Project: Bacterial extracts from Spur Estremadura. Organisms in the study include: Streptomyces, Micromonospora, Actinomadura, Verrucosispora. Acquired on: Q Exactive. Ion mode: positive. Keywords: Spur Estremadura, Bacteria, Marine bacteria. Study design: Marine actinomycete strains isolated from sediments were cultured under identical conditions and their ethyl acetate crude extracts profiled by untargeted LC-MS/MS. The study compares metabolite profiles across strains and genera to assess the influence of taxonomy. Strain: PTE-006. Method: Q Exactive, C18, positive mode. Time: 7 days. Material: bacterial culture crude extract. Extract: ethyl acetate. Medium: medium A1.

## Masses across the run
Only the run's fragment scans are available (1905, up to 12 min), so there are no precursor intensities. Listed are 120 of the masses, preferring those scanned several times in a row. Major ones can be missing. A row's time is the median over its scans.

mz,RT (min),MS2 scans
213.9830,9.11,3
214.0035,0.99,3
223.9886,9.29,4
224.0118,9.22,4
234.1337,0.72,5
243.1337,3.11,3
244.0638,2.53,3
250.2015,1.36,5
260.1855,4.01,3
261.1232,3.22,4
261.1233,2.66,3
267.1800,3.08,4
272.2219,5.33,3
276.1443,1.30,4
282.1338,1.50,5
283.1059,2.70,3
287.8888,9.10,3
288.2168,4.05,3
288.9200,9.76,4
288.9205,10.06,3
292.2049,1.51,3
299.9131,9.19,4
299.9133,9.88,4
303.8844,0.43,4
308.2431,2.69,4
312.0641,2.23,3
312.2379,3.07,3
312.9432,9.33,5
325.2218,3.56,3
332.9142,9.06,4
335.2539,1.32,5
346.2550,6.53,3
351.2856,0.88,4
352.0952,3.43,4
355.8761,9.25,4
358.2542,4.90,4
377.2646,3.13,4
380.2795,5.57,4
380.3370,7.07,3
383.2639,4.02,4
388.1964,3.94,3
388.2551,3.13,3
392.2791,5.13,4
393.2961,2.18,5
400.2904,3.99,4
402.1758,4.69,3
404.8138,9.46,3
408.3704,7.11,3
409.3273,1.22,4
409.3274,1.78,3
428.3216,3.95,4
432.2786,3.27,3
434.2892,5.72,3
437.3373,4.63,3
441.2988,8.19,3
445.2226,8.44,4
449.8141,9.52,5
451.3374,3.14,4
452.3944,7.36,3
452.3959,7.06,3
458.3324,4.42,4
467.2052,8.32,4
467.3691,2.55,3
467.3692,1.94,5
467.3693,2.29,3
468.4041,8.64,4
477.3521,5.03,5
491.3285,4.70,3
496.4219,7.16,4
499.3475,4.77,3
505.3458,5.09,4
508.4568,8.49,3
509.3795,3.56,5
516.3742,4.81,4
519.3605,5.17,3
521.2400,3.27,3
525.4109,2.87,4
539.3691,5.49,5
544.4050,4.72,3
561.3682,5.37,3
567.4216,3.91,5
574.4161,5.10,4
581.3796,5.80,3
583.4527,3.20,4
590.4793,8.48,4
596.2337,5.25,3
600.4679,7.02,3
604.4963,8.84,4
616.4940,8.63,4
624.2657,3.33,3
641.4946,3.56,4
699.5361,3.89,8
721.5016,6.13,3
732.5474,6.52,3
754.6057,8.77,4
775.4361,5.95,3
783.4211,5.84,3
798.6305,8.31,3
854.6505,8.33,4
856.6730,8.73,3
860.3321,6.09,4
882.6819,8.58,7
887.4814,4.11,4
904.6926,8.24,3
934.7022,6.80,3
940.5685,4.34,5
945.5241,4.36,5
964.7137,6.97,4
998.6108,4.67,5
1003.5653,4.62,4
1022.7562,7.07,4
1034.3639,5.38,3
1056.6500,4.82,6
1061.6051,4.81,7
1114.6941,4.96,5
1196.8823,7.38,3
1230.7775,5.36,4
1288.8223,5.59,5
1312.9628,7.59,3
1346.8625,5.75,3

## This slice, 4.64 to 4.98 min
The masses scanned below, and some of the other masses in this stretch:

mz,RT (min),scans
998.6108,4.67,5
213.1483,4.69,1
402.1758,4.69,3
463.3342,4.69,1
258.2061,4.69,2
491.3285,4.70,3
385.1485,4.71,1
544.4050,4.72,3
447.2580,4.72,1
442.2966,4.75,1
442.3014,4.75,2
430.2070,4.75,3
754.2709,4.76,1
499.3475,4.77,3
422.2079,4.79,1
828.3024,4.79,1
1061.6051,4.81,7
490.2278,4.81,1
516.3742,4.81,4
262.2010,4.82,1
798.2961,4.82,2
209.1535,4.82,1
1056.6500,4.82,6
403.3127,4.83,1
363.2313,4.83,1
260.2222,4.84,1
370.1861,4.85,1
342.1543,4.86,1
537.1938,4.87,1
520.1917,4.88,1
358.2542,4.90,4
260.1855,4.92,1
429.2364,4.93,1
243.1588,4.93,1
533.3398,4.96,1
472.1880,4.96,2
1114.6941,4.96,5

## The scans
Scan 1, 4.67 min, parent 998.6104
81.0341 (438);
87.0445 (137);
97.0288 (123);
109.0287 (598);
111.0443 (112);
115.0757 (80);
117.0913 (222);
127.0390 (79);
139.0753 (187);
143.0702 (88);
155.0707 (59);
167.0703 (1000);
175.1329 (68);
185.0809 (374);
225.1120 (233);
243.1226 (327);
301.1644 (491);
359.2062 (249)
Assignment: Small ions: 155.0707 C8H11O3+, 143.0702 C7H11O3+, 127.0390 C6H7O3+, 117.0913 C6H13O2+, 115.0757 C6H11O2+, 111.0443 C6H7O2+, 109.0287 C6H5O2+, 97.0288 C5H5O2+, 87.0445 C4H7O2+, 81.0341 C5H5O+.

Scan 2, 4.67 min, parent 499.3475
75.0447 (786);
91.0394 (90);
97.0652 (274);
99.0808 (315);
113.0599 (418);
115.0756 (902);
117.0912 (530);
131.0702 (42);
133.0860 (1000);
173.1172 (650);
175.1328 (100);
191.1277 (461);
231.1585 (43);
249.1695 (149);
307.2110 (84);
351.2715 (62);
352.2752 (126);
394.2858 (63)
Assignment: Ion C24H51O10+, likely [M+H]+ of C24H50O10; structure open.
Fragment ions:
  307.2110 = C15H31O6+
  249.1695 = C12H25O5+
  231.1585 = C12H23O4+
  191.1277 = C9H19O4+
  175.1328 = C9H19O3+
  173.1172 = C9H17O3+
  133.0860 = C6H13O3+
  131.0702 = C6H11O3+
  117.0912 = C6H13O2+
  115.0756 = C6H11O2+
  113.0599 = C6H9O2+
  99.0808 = C6H11O+
  97.0652 = C6H9O+
  91.0394 = C3H7O3+
  75.0447 = C3H7O2+

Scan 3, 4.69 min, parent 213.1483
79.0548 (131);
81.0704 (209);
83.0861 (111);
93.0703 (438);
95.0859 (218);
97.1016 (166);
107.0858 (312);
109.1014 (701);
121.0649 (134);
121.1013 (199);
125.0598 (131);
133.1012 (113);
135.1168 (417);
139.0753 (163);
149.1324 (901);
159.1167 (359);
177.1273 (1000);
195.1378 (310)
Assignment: Ion formula C12H21O3+; adduct and structure open.
Fragment ions:
  195.1378 = C12H19O2+
  177.1273 = C12H17O+
  159.1167 = C12H15+
  149.1324 = C11H17+
  139.0753 = C8H11O2+
  135.1168 = C10H15+
  133.1012 = C10H13+
  125.0598 = C7H9O2+
  121.1013 = C9H13+
  109.1014 = C8H13+
  107.0858 = C8H11+
  97.1016 = C7H13+
  95.0859 = C7H11+
  93.0703 = C7H9+
  83.0861 = C6H11+
  81.0704 = C6H9+
  79.0548 = C6H7+

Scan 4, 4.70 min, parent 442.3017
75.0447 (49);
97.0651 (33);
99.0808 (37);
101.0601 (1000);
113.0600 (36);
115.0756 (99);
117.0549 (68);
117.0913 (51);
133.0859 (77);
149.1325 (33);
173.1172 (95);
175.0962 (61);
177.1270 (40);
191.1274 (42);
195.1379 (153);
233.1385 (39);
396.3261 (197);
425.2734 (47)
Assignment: Ion C20H44NO9+, likely [M+NH4]+ of C20H40O9; structure open.
Fragment ions:
  425.2734 = C20H41O9+
  195.1379 = C12H19O2+
  191.1274 = C9H19O4+
  177.1270 = C12H17O+
  175.0962 = C8H15O4+
  173.1172 = C9H17O3+
  133.0859 = C6H13O3+
  117.0913 = C6H13O2+
  117.0549 = C5H9O3+
  115.0756 = C6H11O2+
  101.0601 = C5H9O2+
  75.0447 = C3H7O2+

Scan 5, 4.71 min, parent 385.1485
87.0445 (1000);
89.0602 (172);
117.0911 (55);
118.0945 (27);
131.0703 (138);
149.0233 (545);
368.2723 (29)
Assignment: Ion C18H25O9+, likely [M+H]+ of C18H24O9; structure open.
Fragment ions:
  149.0233 = C8H5O3+
  131.0703 = C6H11O3+
  117.0911 = C6H13O2+
  89.0602 = C4H9O2+
  87.0445 = C4H7O2+
Possible structures for C18H24O9 [M+H]+ (probability):
  CC(=O)OCCOCCOCCOCCOC(=O)c1ccccc1C(=O)O (in silico), p=0.08
  CC(=O)OCCOCCOC(=O)c1ccccc1C(=O)OCCOCCO (in silico), p=0.08
  something else, p=0.84

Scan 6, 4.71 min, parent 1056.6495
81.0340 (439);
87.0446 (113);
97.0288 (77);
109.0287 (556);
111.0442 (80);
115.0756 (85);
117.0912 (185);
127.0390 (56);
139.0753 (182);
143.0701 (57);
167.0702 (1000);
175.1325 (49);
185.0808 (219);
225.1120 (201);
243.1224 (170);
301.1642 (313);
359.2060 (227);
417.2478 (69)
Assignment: Small ions: 127.0390 C6H7O3+, 117.0912 C6H13O2+, 115.0756 C6H11O2+, 111.0442 C6H7O2+, 109.0287 C6H5O2+, 97.0288 C5H5O2+, 87.0446 C4H7O2+, 81.0340 C5H5O+.

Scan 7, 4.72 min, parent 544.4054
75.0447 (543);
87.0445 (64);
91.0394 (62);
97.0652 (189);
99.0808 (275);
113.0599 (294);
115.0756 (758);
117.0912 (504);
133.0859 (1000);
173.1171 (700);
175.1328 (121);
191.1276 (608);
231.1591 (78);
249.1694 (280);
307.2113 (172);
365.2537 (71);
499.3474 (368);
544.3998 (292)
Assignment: Ion C26H58NO10+, likely [M+NH4]+ of C26H54O10; structure open.
Fragment ions:
  544.3998 = C26H58NO10+ precursor
  499.3474 = C24H51O10+
  249.1694 = C12H25O5+
  231.1591 = C12H23O4+
  191.1276 = C9H19O4+
  175.1328 = C9H19O3+
  173.1171 = C9H17O3+
  133.0859 = C6H13O3+
  117.0912 = C6H13O2+
  115.0756 = C6H11O2+
  113.0599 = C6H9O2+
  99.0808 = C6H11O+
  97.0652 = C6H9O+
  91.0394 = C3H7O3+
  87.0445 = C4H7O2+
  75.0447 = C3H7O2+

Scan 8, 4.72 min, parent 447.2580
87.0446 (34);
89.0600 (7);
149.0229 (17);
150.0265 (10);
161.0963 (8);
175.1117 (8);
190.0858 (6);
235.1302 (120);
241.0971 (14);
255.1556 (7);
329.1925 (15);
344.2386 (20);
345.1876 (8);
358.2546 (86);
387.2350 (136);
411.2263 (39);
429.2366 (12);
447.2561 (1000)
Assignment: Comes out with scan 4, and the two masses fit one molecule, C20H40O9, as [M+NH4]+ there and [M+Na]+ here. Without that clue: Small ions: 89.0600 C4H9O2+, 87.0446 C4H7O2+.

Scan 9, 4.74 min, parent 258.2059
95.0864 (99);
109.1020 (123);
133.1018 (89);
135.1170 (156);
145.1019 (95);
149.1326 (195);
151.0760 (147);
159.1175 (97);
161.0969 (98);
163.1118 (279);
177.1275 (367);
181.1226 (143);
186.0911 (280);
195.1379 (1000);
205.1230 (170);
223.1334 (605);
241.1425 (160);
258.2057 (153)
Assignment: Ion formula C14H28NO3+; adduct and structure open.
Fragment ions:
  258.2057 = C14H28NO3+ precursor
  195.1379 = C12H19O2+
  181.1226 = C11H17O2+
  177.1275 = C12H17O+
  163.1118 = C11H15O+
  159.1175 = C12H15+
  149.1326 = C11H17+
  145.1019 = C11H13+
  135.1170 = C10H15+
  133.1018 = C10H13+
  109.1020 = C8H13+
  95.0864 = C7H11+

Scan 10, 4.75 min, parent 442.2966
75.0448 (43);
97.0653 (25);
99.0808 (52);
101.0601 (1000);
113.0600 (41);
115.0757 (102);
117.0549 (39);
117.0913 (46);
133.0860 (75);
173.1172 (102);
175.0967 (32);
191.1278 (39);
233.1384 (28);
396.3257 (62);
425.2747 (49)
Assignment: Small ions: 133.0860 C6H13O3+, 115.0757 C6H11O2+, 101.0601 C5H9O2+, 99.0808 C6H11O+. Ranked ion formulas (unconfirmed): C27H40NO4+ 0.29; C24H44NO4S+ 0.09.

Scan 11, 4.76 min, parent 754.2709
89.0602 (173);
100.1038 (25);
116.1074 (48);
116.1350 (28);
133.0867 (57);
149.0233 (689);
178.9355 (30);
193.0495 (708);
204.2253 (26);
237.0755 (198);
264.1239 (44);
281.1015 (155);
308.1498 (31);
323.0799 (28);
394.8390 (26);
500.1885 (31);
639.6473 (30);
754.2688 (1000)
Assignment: Small ions: 133.0867 C6H13O3+, 116.1074 C6H14NO+, 89.0602 C4H9O2+. Possible markers: 89.0602 (polyethylene glycol unit). Ranked ion formulas (unconfirmed): C38H44NO15+ 0.49.

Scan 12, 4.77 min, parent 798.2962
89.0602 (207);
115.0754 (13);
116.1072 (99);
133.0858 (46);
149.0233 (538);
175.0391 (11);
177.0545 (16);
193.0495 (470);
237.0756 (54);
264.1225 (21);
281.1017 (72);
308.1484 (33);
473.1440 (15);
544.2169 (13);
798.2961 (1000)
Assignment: Small ions: 133.0858 C6H13O3+, 116.1072 C6H14NO+, 89.0602 C4H9O2+. Possible markers: 89.0602 (polyethylene glycol unit).

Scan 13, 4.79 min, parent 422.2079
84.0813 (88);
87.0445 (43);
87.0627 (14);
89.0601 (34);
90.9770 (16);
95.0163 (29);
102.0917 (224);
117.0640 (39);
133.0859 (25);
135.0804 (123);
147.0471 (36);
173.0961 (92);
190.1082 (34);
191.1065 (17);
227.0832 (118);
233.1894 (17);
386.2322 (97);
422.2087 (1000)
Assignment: Ion C23H33ClNO4+, likely [M+H]+ of C23H32ClNO4; structure open. Class: Benzene and substituted derivatives.
Fragment ions:
  422.2087 = C23H33ClNO4+ precursor
  386.2322 = C23H32NO4+
  233.1894 = C16H25O+
  227.0832 = C12H16ClO2+
  191.1065 = C12H15O2+
  190.1082 = C8H16NO4+
  173.0961 = C12H13O+
  135.0804 = C9H11O+
  102.0917 = C5H12NO+
  87.0445 = C4H7O2+
  84.0813 = C5H10N+
Possible structures for C23H32ClNO4 [M+H]+ (probability):
  CN(C)CC(O)COc1ccc(C(C)(C)c2ccc(OCC(O)CCl)cc2)cc1 (in silico), p=0.12
  CCNCC(O)COc1ccc(C(C)(C)c2ccc(OCC(O)CCl)cc2)cc1 (in silico), p=0.07
  something else, p=0.81

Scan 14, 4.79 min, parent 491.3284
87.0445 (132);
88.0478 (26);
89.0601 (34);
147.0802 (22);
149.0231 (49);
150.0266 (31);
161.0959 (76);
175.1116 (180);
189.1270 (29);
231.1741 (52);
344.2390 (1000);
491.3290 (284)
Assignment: Small ions: 87.0445 C4H7O2+. Ranked ion formulas (unconfirmed): C31H43N2O3+ 0.10.

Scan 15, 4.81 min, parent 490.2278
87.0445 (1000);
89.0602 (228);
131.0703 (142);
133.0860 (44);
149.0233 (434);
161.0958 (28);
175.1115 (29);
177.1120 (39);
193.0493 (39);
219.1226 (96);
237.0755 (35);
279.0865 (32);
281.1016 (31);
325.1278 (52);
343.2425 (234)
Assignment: Ion C22H36NO11+, likely [M+NH4]+ of C22H32O11; structure open. Class: Benzene and substituted derivatives.
Fragment ions:
  325.1278 = C16H21O7+
  219.1226 = C10H19O5+
  149.0233 = C8H5O3+
  133.0860 = C6H13O3+
  131.0703 = C6H11O3+
  89.0602 = C4H9O2+
  87.0445 = C4H7O2+

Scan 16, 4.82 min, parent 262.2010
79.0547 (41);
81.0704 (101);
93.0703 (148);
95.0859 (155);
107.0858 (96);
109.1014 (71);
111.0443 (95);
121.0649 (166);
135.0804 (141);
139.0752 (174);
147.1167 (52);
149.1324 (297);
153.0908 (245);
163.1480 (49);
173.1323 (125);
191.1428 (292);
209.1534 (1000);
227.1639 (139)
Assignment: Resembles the [M+NH4]+ spectrum of FA 13:1;O2 methyl ester (m/z 276.2169); the precursor differs by -CH2. Likely C13H24O4, observed as [M+NH4]+. Probably one CH2 fewer (demethylated form or lower homolog); the site is not known. The formula is firmer than the structure.
Fragment ions:
  227.1639 = C13H23O3+
  209.1534 = C13H21O2+
  191.1428 = C13H19O+
  173.1323 = C13H17+
  163.1480 = C12H19+
  149.1324 = C11H17+
  147.1167 = C11H15+
  139.0752 = C8H11O2+
  135.0804 = C9H11O+
  121.0649 = C8H9O+
  111.0443 = C6H7O2+
  109.1014 = C8H13+
  107.0858 = C8H11+
  95.0859 = C7H11+
  93.0703 = C7H9+
  81.0704 = C6H9+
  79.0547 = C6H7+

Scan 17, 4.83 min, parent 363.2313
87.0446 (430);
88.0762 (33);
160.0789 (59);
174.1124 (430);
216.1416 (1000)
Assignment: Small ions: 87.0446 C4H7O2+. Ranked ion formulas (unconfirmed): C17H35N2O4S+ 0.33.

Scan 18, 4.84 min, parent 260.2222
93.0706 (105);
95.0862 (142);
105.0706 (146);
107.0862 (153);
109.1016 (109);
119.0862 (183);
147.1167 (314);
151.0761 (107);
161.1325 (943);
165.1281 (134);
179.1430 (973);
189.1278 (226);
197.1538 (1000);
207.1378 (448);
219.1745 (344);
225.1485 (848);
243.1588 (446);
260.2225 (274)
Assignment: Tentative composition C14H30NO3+. The call may need more than this one scan.
Fragment ions:
  260.2225 = C14H30NO3+ precursor
  197.1538 = C12H21O2+
  179.1430 = C12H19O+
  165.1281 = C11H17O+
  161.1325 = C12H17+
  147.1167 = C11H15+
  119.0862 = C9H11+
  109.1016 = C8H13+
  107.0862 = C8H11+
  105.0706 = C8H9+
  95.0862 = C7H11+
  93.0706 = C7H9+

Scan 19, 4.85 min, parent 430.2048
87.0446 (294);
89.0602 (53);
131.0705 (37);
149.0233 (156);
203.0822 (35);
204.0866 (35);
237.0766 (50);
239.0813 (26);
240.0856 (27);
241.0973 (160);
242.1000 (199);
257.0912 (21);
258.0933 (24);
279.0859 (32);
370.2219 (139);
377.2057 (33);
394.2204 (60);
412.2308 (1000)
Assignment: Small ions: 89.0602 C4H9O2+, 87.0446 C4H7O2+.

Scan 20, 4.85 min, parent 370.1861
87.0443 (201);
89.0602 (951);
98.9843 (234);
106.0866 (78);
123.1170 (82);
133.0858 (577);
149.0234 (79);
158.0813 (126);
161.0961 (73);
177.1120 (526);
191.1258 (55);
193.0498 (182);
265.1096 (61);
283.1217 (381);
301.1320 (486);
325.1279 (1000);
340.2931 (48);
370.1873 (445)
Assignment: Mass differences fit C2H7N to 325.1279. Ranked ion formulas (unconfirmed): C18H28NO7+ 0.77. Assuming C18H28NO7+: fragments: 325.1279 C16H21O7+, 193.0498 C10H9O4+, 177.1120 C8H17O4+, 161.0961 C11H13O+, 158.0813 C7H12NO3+, 149.0234 C8H5O3+, 133.0858 C6H13O3+, 123.1170 C9H15+, 89.0602 C4H9O2+, 87.0443 C4H7O2+.

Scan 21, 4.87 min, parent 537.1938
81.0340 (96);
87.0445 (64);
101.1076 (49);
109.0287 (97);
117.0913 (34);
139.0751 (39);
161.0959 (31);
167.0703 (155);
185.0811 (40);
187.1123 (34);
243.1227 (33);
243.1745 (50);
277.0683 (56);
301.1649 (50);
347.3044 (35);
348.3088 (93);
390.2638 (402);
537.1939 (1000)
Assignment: Ion C24H34NaO12+, likely [M+Na]+ of C24H34O12; structure open. This ion alone may not settle the call.
Fragment ions:
  537.1939 = C24H34NaO12+ precursor
  301.1649 = C15H25O6+
  277.0683 = C12H14NaO6+
  243.1745 = C17H23O+
  243.1227 = C12H19O5+
  187.1123 = C13H15O+
  185.0811 = C9H13O4+
  167.0703 = C9H11O3+
  161.0959 = C11H13O+
  139.0751 = C8H11O2+
  117.0913 = C6H13O2+
  109.0287 = C6H5O2+
  87.0445 = C4H7O2+
  81.0340 = C5H5O+

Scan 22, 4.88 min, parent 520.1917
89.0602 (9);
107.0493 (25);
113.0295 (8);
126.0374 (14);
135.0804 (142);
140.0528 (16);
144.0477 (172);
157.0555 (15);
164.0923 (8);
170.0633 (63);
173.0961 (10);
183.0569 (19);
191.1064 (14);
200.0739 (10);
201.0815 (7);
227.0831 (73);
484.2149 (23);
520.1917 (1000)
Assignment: Mass differences fit HCl to 484.2149. Small ions: 135.0804 C9H11O+, 107.0493 C7H7O+, 89.0602 C4H9O2+.

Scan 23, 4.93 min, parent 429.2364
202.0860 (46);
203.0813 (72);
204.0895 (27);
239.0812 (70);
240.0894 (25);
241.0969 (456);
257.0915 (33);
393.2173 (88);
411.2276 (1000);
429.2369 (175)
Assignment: Mass differences fit H2O to 411.2276. Ranked ion formulas (unconfirmed): C24H33N2O5+ 0.49.

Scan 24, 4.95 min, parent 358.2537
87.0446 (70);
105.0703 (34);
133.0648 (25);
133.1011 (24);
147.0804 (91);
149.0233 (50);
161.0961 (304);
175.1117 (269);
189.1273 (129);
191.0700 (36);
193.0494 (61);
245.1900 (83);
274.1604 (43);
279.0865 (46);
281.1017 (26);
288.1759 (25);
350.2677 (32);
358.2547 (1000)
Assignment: Small ions: 133.1011 C10H13+, 105.0703 C8H9+, 87.0446 C4H7O2+.

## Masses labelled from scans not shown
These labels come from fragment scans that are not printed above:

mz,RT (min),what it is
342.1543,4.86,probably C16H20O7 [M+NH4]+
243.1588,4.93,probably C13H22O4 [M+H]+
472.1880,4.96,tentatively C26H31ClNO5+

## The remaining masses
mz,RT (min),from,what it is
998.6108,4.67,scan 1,no label
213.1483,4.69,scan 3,C12H21O3+
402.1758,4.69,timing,probably [M+NH4]+ of the molecule that gives 385.1485 (C18H24O9)
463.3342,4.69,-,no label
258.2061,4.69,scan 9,C14H28NO3+
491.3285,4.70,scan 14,no label
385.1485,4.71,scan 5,probably C18H24O9 [M+H]+
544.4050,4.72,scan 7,probably C26H54O10 [M+NH4]+
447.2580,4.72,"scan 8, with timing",probably [M+Na]+ of the molecule that gives 442.3014 (C20H40O9)
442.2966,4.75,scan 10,no label
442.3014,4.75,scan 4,probably C20H40O9 [M+NH4]+
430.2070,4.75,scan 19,no label
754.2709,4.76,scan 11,no label
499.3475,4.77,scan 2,probably C24H50O10 [M+H]+
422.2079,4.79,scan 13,probably C23H32ClNO4 [M+H]+
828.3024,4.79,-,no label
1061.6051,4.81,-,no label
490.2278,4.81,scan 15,probably C22H32O11 [M+NH4]+
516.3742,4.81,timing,probably [M+NH4]+ of the molecule that gives 499.3475 (C24H50O10)
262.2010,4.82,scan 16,probably C13H24O4 [M+NH4]+
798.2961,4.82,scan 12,no label
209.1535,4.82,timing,probably [M+H-2H2O]+ of the molecule that gives 262.2010 (C13H24O4)
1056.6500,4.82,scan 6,no label
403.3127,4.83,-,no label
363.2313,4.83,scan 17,no label
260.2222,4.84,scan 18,tentatively C14H30NO3+
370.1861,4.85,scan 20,no label
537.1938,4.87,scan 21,probably C24H34O12 [M+Na]+
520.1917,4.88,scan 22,no label
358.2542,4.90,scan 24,no label
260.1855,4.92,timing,probably [M+NH4]+ of the molecule that gives 243.1588 (C13H22O4)
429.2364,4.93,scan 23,no label
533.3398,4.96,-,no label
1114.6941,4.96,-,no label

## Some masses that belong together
- At 4.71 min, 2 masses probably come from one molecule, C18H24O9: 385.1485 [M+H]+ and 402.1758 [M+NH4]+.
- At 4.75 min, 2 masses probably come from one molecule, C20H40O9: 442.3014 [M+NH4]+ and 447.2580 [M+Na]+.
- At 4.77 min, 2 masses probably come from one molecule, C24H50O10: 499.3475 [M+H]+ and 516.3742 [M+NH4]+.
- At 4.82 min, 2 masses probably come from one molecule, C13H24O4: 262.2010 [M+NH4]+ and 209.1535 [M+H-2H2O]+.
- At 4.93 min, 2 masses probably come from one molecule, C13H22O4: 243.1588 [M+H]+ and 260.1855 [M+NH4]+.